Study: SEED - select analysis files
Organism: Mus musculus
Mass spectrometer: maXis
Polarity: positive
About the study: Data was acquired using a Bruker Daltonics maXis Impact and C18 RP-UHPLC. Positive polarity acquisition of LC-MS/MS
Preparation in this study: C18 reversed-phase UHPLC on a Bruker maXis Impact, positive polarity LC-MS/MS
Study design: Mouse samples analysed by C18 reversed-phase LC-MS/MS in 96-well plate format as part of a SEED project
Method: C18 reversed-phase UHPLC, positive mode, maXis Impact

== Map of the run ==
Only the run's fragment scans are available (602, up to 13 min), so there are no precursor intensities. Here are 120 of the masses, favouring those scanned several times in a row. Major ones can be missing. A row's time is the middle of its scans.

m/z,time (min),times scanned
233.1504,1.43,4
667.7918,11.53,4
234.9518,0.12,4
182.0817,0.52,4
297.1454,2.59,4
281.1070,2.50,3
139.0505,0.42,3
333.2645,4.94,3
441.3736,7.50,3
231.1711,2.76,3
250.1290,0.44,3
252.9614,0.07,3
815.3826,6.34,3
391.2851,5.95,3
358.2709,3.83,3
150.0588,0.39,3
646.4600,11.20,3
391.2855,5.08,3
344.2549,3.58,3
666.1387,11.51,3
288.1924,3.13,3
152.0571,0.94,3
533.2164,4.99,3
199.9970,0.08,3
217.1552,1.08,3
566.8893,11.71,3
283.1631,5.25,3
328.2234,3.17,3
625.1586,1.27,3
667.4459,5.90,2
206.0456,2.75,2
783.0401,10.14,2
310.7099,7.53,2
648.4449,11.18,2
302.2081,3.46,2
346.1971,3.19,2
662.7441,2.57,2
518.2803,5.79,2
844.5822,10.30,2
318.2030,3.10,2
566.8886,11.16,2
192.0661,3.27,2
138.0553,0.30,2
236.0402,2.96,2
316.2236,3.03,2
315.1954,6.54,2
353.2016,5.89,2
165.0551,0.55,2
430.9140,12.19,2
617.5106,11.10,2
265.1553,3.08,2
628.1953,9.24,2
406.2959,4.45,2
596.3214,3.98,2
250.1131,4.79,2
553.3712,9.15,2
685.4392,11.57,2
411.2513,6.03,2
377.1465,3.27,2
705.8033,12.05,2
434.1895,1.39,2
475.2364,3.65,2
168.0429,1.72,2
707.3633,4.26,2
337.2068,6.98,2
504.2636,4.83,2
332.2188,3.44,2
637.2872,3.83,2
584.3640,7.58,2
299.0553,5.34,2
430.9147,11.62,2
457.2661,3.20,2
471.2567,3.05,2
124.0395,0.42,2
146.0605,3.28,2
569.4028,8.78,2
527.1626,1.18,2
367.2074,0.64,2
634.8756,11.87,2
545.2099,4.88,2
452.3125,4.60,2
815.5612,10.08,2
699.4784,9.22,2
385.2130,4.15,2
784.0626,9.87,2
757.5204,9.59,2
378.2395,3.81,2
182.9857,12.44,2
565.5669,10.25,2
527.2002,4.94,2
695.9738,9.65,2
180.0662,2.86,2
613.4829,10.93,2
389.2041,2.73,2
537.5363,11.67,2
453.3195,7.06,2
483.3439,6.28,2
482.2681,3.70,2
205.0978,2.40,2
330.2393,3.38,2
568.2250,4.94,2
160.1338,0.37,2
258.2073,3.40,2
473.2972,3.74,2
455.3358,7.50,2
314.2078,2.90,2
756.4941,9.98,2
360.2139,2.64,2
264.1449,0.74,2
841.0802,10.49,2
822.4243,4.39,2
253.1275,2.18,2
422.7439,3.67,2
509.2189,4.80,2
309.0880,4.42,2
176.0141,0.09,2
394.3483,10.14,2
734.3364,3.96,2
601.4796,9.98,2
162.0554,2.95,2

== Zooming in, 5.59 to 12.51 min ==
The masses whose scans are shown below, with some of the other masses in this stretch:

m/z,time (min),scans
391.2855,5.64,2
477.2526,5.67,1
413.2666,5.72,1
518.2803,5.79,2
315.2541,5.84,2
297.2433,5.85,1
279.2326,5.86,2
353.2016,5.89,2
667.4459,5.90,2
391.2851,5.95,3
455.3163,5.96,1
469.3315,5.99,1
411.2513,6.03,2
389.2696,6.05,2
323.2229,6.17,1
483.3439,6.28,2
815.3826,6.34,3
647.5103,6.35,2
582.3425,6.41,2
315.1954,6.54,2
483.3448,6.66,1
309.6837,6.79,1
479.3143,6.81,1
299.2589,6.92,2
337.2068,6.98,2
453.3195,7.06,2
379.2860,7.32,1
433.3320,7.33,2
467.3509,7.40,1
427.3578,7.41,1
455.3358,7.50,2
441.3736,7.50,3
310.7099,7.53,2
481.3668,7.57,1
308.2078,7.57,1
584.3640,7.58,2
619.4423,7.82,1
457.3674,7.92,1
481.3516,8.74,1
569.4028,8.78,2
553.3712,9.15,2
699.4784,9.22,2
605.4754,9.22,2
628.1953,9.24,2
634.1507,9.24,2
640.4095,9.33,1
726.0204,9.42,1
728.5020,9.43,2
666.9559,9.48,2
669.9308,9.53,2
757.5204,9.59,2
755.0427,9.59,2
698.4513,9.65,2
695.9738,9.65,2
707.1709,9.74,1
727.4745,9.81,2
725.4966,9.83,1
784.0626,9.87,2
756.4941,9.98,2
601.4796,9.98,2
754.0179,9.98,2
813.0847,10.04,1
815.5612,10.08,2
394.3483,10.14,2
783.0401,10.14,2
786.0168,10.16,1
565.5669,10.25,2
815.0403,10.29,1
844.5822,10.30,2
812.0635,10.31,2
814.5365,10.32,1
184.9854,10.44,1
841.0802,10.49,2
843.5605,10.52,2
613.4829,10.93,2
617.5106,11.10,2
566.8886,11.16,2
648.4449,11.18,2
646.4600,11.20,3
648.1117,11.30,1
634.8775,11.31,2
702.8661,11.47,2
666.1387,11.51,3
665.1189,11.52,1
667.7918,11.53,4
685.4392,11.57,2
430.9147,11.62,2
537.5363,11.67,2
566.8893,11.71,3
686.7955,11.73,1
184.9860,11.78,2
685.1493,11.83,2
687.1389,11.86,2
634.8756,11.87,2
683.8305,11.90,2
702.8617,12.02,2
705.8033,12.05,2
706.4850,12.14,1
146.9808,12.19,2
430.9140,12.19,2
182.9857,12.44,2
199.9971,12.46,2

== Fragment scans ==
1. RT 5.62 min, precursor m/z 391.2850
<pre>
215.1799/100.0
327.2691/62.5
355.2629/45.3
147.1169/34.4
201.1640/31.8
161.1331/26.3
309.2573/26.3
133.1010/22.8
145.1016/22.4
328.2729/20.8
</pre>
C24H38O4, seen as [M+H]+. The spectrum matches 12-Ketolithocholic acid, C(=O)(O)CCC(C)C1CCC2C3CCC4CC(O)CCC4(C)C3CC(=O)C12C (MSI level 2).
Peaks: 133.1010 C10H13+; 145.1016 C11H13+; 147.1169 C11H15+; 161.1331 C12H17+; 201.1640 C15H21+; 215.1799 C16H23+; 327.2691 C23H35O+; 355.2629 C24H35O2+

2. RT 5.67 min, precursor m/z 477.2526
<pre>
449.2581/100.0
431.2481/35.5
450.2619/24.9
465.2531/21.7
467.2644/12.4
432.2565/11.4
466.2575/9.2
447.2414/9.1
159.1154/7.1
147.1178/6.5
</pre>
Precursor loses CO to 449.2581, CH2O2 to 431.2481. By mass alone: 147.1178 C11H15+. Tentative formulas, best first: C25H38N2O5P+ 0.49; C30H34N2NaO2+ 0.08. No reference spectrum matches.

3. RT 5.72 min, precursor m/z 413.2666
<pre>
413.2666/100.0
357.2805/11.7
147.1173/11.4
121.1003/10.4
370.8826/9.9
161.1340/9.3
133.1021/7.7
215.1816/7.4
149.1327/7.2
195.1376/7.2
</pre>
Appears at about the same time as scan 1, and together they fit one molecule, C24H38O4, as [M+H]+ there and [M+Na]+ here. So this ion is probably C24H38NaO4+.
Candidates for C24H38O4 [M+Na]+, with the chance of each: 47% Apocholic acid, CC(CCC(=O)O)C1CCC2=C3CCC4CC(O)CCC4(C)C3CC(O)C21C; 53% none of these
Peaks: 133.1021 C10H13+; 147.1173 C11H15+; 149.1327 C11H17+; 161.1340 C12H17+; 195.1376 C12H19O2+; 413.2666 C24H38NaO4+ precursor

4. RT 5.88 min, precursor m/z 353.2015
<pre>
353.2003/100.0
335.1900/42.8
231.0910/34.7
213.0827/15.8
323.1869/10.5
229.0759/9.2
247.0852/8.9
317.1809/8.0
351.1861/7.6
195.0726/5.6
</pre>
Precursor loses H2O to 335.1900, 2 H2O to 317.1809. Tentative formulas, best first: C17H29N4O2S+ 0.60. Top candidate: [M+H]+ of C17H28N4O2S. If C17H29N4O2S+: fragment formulas: 335.1900 C17H27N4OS+, 317.1809 C17H25N4S+, 231.0910 C8H15N4O2S+, 229.0759 C8H13N4O2S+. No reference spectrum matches.

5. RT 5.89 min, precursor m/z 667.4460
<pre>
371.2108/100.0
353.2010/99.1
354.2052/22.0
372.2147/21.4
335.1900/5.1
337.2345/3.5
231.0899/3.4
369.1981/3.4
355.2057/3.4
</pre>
Tentative formulas, best first: C36H64N2O7P+ 0.24. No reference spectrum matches.

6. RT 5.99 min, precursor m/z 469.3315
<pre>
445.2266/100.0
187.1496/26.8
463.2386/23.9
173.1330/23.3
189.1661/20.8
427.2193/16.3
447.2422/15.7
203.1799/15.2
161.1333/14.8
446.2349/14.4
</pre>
Ion formula C30H45O4+; adduct and structure open. Much of the strong signal is not assigned to this ion.

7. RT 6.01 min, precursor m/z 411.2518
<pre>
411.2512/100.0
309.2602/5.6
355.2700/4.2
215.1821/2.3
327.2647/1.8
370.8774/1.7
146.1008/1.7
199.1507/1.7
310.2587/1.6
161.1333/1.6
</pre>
Ion formula C24H36NaO4+; adduct and structure open. A better scan would help confirm this.

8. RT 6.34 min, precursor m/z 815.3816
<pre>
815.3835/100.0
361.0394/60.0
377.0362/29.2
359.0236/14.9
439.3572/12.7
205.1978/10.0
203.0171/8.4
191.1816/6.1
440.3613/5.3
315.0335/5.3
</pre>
Likely formula C41H60O15 ([M+Na]+, ion C41H60NaO15+). (p = 0.74).
Candidates for C41H60O15 [M+Na]+, with the chance of each: 18% Betavulgaroside II, CC1(C)CCC2(C(=O)O)CCC3(C)C(=CCC4C5(C)CCC(OC6OC(C(=O)O)C7OC(O)(C(=O)O)C(OCC(=O)O)OC7C6O)C(C)(C)C5CCC43C)C2C1; 3% CC1(C)CCC2(C(=O)O)C=CC3(C)C(=CCC4C5(C)CCC(OC6OC(C(=O)O)C(O)C(OC(OCC(=O)O)C(O)C(=O)O)C6O)C(C)(C)C5CCC43C)C2C1 (in silico); 79% none of these
Peaks: 203.0171 C5H8NaO7+; 315.0335 C10H12NaO10+; 359.0236 C11H12NaO12+; 361.0394 C11H14NaO12+; 815.3835 C41H60NaO15+ precursor

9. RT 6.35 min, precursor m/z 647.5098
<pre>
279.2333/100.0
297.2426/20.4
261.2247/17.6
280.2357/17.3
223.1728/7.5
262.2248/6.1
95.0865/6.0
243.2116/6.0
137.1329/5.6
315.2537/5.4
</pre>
Best ion formula, uncertain: C36H71O9+. (p = 0.57).
Peaks: 95.0865 C7H11+; 137.1329 C10H17+; 243.2116 C18H27+; 279.2333 C18H31O2+; 297.2426 C18H33O3+; 315.2537 C18H35O4+

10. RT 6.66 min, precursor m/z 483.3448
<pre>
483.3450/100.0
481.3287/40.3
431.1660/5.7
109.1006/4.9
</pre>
Best ion formula, uncertain: C29H48NaO4+. This ion alone may not settle the call.

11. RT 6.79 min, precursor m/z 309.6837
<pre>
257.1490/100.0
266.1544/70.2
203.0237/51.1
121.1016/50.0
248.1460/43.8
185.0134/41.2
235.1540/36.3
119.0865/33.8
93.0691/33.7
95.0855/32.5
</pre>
By mass alone: 95.0855 C7H11+. No formula scored well. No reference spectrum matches.

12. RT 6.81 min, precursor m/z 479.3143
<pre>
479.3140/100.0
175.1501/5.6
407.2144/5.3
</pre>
Ion formula C29H44NaO4+; adduct and structure open. This ion alone may not settle the call.

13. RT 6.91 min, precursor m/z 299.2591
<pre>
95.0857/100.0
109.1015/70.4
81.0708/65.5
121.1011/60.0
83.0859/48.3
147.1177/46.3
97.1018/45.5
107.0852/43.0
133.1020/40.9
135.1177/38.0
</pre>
A weak lead: FA 18:1;O, C18H34O3, [M+H]+. (p = 0.51).
Peaks: 81.0708 C6H9+; 83.0859 C6H11+; 95.0857 C7H11+; 97.1018 C7H13+; 107.0852 C8H11+; 109.1015 C8H13+; 121.1011 C9H13+; 133.1020 C10H13+; 135.1177 C10H15+; 147.1177 C11H15+

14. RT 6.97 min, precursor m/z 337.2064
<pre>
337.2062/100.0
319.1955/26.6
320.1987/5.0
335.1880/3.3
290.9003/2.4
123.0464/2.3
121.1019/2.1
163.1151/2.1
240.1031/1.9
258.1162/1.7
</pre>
Precursor loses H2O to 319.1955. By mass alone: 121.1019 C9H13+. Tentative formulas, best first: C17H29N4OS+ 0.49. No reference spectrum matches.

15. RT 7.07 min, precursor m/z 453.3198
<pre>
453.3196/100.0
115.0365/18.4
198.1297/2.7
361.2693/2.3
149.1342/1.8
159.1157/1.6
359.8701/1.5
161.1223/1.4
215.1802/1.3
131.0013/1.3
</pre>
Likely formula C24H46O6 ([M+Na]+, ion C24H46NaO6+). A better scan would help confirm this. (p = 0.88).
Peaks: 115.0365 C3H8NaO3+; 215.1802 C16H23+; 453.3196 C24H46NaO6+ precursor

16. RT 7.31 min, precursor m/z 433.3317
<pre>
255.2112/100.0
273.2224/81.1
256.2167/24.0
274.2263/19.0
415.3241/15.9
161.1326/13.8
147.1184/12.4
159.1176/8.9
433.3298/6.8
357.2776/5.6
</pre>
Tentative formulas, best first: C27H45O4+ 0.93. If C27H45O4+: peaks explained: 273.2224 C19H29O+, 255.2112 C19H27+, 161.1326 C12H17+, 159.1176 C12H15+. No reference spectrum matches.

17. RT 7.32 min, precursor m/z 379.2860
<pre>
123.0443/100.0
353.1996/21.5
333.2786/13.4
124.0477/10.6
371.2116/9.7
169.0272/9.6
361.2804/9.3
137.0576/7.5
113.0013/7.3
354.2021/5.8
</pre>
Tentative formulas, best first: C23H39O4+ 0.68. If C23H39O4+: assigned product ions: 333.2786 C22H37O2+, 123.0443 C7H7O2+. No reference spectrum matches.

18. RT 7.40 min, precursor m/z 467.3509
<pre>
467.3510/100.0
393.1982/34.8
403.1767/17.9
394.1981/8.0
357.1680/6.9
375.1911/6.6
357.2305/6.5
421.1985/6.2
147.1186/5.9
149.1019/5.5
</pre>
Best ion formula, uncertain: C29H48NaO3+. A better scan would help confirm this.

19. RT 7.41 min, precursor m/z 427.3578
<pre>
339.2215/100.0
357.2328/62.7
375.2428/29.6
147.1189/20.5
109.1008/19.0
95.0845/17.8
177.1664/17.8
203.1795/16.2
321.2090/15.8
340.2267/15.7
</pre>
Ion formula C29H47O2+; adduct and structure open. A better scan would help confirm this. Much of the strong signal is not assigned to this ion.

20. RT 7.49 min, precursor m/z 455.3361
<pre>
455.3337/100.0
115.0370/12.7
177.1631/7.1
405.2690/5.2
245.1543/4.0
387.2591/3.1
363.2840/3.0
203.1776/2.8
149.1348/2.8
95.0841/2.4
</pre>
Best ion formula, uncertain: C24H48NaO6+.

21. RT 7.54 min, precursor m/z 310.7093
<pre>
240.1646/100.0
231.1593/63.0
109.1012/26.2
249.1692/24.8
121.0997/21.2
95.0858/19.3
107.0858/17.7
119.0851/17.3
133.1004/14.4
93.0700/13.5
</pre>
By mass alone: 109.1012 C8H13+, 107.0858 C8H11+, 95.0858 C7H11+, 93.0700 C7H9+. No formula scored well. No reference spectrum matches.

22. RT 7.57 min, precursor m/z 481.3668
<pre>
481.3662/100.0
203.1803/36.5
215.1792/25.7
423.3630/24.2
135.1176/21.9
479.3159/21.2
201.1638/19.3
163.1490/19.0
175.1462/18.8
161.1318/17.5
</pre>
Likely formula C30H50O3 ([M+Na]+, ion C30H50NaO3+). (p = 0.84).
Peaks: 135.1176 C10H15+; 163.1490 C12H19+; 201.1638 C15H21+; 203.1803 C15H23+; 215.1792 C16H23+; 423.3630 C30H47O+; 481.3662 C30H50NaO3+ precursor

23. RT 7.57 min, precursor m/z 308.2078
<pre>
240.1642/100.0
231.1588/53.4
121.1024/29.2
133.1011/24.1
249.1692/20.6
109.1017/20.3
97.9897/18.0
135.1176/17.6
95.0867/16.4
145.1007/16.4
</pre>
By mass alone: 133.1011 C10H13+. No formula scored well. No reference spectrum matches.

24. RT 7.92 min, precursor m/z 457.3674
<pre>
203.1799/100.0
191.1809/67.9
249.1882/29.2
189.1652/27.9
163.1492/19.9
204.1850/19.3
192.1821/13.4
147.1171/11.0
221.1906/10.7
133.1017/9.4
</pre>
[M+H]+ of C30H48O3; a weak lead is Oleanolic acid, CC1(C)CCC2(C(=O)O)CCC3(C)C(=CCC4C5(C)CCC(O)C(C)(C)C5CCC43C)C2C1 or something close to it. (p = 0.68).
Candidates for C30H48O3 [M+H]+, with the chance of each: 21% Oleanolic acid, CC1(C)CCC2(C(=O)O)CCC3(C)C(=CCC4C5(C)CCC(O)C(C)(C)C5CCC43C)C2C1; 12% Ursolic acid, CC1CCC2(C(=O)O)CCC3(C)C(=CCC4C5(C)CCC(O)C(C)(C)C5CCC43C)C2C1C; 7% Katonic acid, CC1(C(=O)O)CCC2(C)CCC3(C)C(=CCC4C5(C)CCC(O)C(C)(C)C5CCC43C)C2C1; 5% Ursolic acid (Malol), CC1CC(C(=O)O)C2CCC3(C)C(=CCC4C5(C)CCC(O)C(C)(C)C5CCC43C)C2C1C; 5% Oleanolic Acid (Caryophyllin), CC1(C)CC(C(=O)O)C2CCC3(C)C(=CCC4C5(C)CCC(O)C(C)(C)C5CCC43C)C2C1; 50% none of these
Peaks: 133.1017 C10H13+; 147.1171 C11H15+; 163.1492 C12H19+; 189.1652 C14H21+; 191.1809 C14H23+; 203.1799 C15H23+; 221.1906 C15H25O+

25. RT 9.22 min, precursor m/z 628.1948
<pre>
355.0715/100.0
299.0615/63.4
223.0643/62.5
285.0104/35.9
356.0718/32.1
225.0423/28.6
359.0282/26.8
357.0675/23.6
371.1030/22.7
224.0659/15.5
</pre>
Likely siloxane background ion. (p = 0.95)

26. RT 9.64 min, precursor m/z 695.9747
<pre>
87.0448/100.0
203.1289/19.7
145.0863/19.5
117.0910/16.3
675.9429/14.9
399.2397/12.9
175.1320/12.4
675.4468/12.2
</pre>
By mass alone: 145.0863 C7H13O3+, 87.0448 C4H7O2+. No formula scored well. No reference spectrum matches.

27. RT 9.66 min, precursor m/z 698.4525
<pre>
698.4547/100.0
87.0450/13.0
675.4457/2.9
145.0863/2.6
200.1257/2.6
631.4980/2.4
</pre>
Likely siloxane background ion. A better scan would help confirm this. (p = 0.93)

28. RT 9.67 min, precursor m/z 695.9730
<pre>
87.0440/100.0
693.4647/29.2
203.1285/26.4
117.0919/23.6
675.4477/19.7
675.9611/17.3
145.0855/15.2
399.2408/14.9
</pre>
By mass alone: 117.0919 C6H13O2+, 87.0440 C4H7O2+. No formula scored well. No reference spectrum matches.

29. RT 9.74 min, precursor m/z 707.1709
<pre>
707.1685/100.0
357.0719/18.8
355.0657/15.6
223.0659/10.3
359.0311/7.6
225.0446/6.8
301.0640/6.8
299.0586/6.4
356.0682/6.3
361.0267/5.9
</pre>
Likely siloxane background ion. A better scan would help confirm this. (p = 0.93)

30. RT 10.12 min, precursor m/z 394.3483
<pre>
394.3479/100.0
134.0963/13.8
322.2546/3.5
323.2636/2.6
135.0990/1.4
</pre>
[M+H]+ of C28H43N, probably DODPA, CC(C)(C)CC(C)(C)c1ccc(Nc2ccc(C(C)(C)CC(C)(C)C)cc2)cc1. (p = 0.71). Likely class: Benzene and substituted derivatives.
Candidates for C28H43N [M+H]+, with the chance of each: 71% DODPA, CC(C)(C)CC(C)(C)c1ccc(Nc2ccc(C(C)(C)CC(C)(C)C)cc2)cc1; 12% CCCCCC(C)(C)c1ccc(Nc2ccc(C(C)(C)CCCCC)cc2)cc1; 4% CCC(C)(C)C(C)(C)c1ccc(Nc2ccc(C(C)(C)C(C)(C)CC)cc2)cc1; 13% none of these
Peaks: 134.0963 C9H12N+; 322.2546 C23H32N+; 394.3479 C28H44N+ precursor

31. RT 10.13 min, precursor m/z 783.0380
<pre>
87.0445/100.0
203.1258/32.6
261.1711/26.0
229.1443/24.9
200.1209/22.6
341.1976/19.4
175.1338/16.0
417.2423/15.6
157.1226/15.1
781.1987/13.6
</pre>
By mass alone: 157.1226 C9H17O2+, 87.0445 C4H7O2+. No formula scored well. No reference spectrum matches.

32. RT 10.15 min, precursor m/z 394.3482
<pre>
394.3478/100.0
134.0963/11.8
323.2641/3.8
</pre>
Tentatively DODPA, CC(C)(C)CC(C)(C)c1ccc(Nc2ccc(C(C)(C)CC(C)(C)C)cc2)cc1 (C28H43N, [M+H]+). (p = 0.53).
Candidates for C28H43N [M+H]+, with the chance of each: 53% DODPA, CC(C)(C)CC(C)(C)c1ccc(Nc2ccc(C(C)(C)CC(C)(C)C)cc2)cc1; 8% CCCCCC(C)(C)c1ccc(Nc2ccc(C(C)(C)CCCCC)cc2)cc1; 6% CCC(C)(C)C(C)(C)c1ccc(Nc2ccc(C(C)(C)C(C)(C)CC)cc2)cc1; 33% none of these
Peaks: 134.0963 C9H12N+; 394.3478 C28H44N+ precursor

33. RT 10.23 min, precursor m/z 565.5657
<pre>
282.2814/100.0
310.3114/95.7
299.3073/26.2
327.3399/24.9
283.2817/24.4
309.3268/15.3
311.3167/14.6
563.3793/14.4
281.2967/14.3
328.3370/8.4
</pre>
Ion formula C36H73N2O2+; adduct and structure open.

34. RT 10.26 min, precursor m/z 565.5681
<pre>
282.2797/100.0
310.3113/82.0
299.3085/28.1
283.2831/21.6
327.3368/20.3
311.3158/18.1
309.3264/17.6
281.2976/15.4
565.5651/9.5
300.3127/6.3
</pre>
[M+H]+ of C36H72N2O2; probably N-[2-(hexadecanoylamino)ethyl]octadecanamide, CCCCCCCCCCCCCCCCCC(=O)NCCNC(=O)CCCCCCCCCCCCCCC or a near isomer. A better scan would help confirm this. (p = 0.73).
Peaks: 282.2797 C18H36NO+; 309.3264 C20H41N2+; 310.3113 C20H40NO+; 327.3368 C20H43N2O+; 565.5651 C36H73N2O2+ precursor

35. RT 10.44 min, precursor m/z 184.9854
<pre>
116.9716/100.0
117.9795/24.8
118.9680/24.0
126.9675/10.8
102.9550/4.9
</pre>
Likely inorganic or metal-containing ion. (p = 0.80)

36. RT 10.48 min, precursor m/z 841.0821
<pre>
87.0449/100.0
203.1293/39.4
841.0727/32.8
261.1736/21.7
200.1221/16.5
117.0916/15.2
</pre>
By mass alone: 117.0916 C6H13O2+, 87.0449 C4H7O2+. No formula scored well. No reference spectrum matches.

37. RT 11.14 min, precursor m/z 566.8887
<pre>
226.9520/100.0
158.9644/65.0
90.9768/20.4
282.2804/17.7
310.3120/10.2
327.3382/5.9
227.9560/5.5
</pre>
Likely salt cluster ion. (p = 0.80)

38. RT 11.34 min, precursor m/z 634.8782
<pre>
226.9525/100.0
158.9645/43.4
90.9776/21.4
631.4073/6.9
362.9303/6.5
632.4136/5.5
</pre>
Likely salt cluster ion. (p = 0.80)

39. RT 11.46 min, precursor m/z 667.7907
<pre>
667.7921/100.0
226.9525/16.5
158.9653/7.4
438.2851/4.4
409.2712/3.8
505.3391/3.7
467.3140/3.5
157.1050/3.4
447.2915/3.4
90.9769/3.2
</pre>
Likely inorganic or metal-containing ion. A better scan would help confirm this. (p = 0.76)

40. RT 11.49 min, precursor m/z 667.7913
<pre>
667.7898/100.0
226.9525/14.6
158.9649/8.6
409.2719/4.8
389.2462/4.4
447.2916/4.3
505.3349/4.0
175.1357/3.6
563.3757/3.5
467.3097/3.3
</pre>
Likely inorganic or metal-containing ion. A better scan would help confirm this. (p = 0.78)

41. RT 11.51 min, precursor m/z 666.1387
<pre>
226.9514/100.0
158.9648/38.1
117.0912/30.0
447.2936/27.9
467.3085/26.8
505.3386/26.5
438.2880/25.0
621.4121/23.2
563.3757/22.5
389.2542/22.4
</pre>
By mass alone: 117.0912 C6H13O2+. No formula scored well. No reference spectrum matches.

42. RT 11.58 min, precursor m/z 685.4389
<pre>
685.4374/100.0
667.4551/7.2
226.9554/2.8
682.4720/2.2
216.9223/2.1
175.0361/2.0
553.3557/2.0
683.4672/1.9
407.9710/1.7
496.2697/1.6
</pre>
Best ion formula, uncertain: C42H63NaO4P+. This ion alone may not settle the call.

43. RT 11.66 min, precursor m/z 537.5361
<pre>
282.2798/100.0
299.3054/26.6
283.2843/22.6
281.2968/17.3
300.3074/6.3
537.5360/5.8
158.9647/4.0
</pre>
[M+H]+ of C34H68N2O2; a weak lead is N-[2-(hexadecanoylamino)ethyl]hexadecanamide, CCCCCCCCCCCCCCCC(=O)NCCNC(=O)CCCCCCCCCCCCCCC or something close to it. (p = 0.68). Likely class: Fatty Acyls.
Peaks: 281.2968 C18H37N2+; 282.2798 C18H36NO+; 299.3054 C18H39N2O+; 537.5360 C34H69N2O2+ precursor

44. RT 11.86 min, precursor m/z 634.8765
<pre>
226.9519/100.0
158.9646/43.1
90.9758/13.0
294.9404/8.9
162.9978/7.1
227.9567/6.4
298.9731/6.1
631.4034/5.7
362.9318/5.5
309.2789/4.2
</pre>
Likely salt cluster ion. (p = 0.80)

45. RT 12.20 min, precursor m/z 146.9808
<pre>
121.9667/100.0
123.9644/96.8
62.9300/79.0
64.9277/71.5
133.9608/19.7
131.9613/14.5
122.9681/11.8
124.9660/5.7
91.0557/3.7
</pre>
Likely inorganic or metal-containing ion. (p = 0.80)

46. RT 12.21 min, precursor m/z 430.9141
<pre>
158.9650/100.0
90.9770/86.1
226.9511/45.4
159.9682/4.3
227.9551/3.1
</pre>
Likely salt cluster ion. (p = 0.84)

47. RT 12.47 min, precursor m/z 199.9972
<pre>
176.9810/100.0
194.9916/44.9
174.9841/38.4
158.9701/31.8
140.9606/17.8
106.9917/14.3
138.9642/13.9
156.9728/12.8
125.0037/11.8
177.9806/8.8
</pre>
Likely inorganic or metal-containing ion. (p = 0.80)

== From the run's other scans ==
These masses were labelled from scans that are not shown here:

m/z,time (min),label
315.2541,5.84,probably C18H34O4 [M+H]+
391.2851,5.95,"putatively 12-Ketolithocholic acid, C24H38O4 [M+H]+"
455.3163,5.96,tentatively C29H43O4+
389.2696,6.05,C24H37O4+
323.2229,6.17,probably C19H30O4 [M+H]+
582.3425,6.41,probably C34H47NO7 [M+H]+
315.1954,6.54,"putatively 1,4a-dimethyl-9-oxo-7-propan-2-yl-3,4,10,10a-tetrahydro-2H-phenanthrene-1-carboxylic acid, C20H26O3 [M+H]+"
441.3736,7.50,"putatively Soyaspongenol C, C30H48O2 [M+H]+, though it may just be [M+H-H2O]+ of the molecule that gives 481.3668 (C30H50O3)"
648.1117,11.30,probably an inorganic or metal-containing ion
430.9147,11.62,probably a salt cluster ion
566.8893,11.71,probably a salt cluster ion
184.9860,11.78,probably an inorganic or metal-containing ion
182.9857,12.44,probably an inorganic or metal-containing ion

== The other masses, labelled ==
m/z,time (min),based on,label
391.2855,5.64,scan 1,"putatively 12-Ketolithocholic acid, C24H38O4 [M+H]+"
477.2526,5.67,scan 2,not assigned
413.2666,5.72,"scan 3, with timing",probably [M+Na]+ of the molecule that gives 391.2855 (putatively 12-Ketolithocholic acid)
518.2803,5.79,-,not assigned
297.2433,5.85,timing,probably [M+H-H2O]+ of the molecule that gives 315.2541 (C18H34O4)
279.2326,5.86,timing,probably [M+H-2H2O]+ of the molecule that gives 315.2541 (C18H34O4)
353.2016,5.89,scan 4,not assigned
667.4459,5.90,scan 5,not assigned
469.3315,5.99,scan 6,probably C30H45O4+ (the spectrum may be mixed)
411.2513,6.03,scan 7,probably C24H36NaO4+
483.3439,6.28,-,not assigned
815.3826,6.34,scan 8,probably C41H60O15 [M+Na]+
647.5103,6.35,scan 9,tentatively C36H71O9+
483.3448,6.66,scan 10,tentatively C29H48NaO4+
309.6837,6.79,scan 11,not assigned
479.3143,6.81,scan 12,probably C29H44NaO4+
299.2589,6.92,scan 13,"tentatively FA 18:1;O, C18H34O3 [M+H]+"
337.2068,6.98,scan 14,not assigned
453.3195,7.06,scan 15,probably C24H46O6 [M+Na]+
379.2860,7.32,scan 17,not assigned
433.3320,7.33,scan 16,not assigned
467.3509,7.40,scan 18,tentatively C29H48NaO3+
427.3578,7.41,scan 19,probably C29H47O2+ (the spectrum may be mixed)
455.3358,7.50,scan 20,tentatively C24H48NaO6+
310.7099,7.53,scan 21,not assigned
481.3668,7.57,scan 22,probably C30H50O3 [M+Na]+
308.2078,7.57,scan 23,not assigned
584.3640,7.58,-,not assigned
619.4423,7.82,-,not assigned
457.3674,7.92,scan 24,"tentatively Oleanolic acid or an isomer, C30H48O3 [M+H]+"
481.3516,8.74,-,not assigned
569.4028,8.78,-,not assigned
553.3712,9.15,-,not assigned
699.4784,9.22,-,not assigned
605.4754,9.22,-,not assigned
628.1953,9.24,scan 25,probably a siloxane background ion
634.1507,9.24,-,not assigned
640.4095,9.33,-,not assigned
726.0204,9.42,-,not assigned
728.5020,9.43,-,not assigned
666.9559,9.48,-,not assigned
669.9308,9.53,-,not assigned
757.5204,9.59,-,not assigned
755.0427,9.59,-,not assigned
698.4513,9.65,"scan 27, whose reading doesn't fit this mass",not assigned
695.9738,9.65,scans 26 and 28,not assigned
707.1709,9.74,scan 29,probably a siloxane background ion
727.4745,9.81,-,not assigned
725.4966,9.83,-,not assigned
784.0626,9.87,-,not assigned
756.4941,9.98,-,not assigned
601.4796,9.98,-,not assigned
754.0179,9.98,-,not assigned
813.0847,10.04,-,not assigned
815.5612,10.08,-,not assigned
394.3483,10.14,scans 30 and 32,"likely DODPA, C28H43N [M+H]+, usually a lab contaminant"
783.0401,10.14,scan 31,not assigned
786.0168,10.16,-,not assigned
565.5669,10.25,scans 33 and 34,"likely N-[2-(hexadecanoylamino)ethyl]octadecanamide or an isomer, C36H72N2O2 [M+H]+, usually a lab contaminant"
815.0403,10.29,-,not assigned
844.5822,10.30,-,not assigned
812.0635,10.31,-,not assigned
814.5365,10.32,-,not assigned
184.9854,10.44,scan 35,probably an inorganic or metal-containing ion
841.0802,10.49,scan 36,not assigned
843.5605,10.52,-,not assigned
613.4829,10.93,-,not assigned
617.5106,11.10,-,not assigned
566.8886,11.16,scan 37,probably a salt cluster ion
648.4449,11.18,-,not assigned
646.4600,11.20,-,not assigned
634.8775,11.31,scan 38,probably a salt cluster ion
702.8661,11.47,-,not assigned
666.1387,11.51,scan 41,not assigned
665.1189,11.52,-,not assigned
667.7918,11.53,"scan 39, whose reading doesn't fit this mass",not assigned
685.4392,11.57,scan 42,tentatively C42H63NaO4P+
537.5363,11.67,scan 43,"tentatively N-[2-(hexadecanoylamino)ethyl]hexadecanamide or an isomer, C34H68N2O2 [M+H]+, usually a lab contaminant"
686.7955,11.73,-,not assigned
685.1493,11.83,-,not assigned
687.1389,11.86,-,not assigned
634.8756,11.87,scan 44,probably a salt cluster ion
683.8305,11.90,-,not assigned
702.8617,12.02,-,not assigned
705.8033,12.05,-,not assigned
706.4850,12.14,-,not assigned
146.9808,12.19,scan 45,probably an inorganic or metal-containing ion
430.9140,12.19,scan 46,probably a salt cluster ion
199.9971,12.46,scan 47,probably an inorganic or metal-containing ion

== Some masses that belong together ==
- At 5.64 min, 2 masses probably come from one molecule, putatively 12-Ketolithocholic acid (C24H38O4): 391.2855 [M+H]+ and 413.2666 [M+Na]+.
- At 5.84 min, 3 masses probably come from one molecule, C18H34O4: 315.2541 [M+H]+, 297.2433 [M+H-H2O]+ and 279.2326 [M+H-2H2O]+.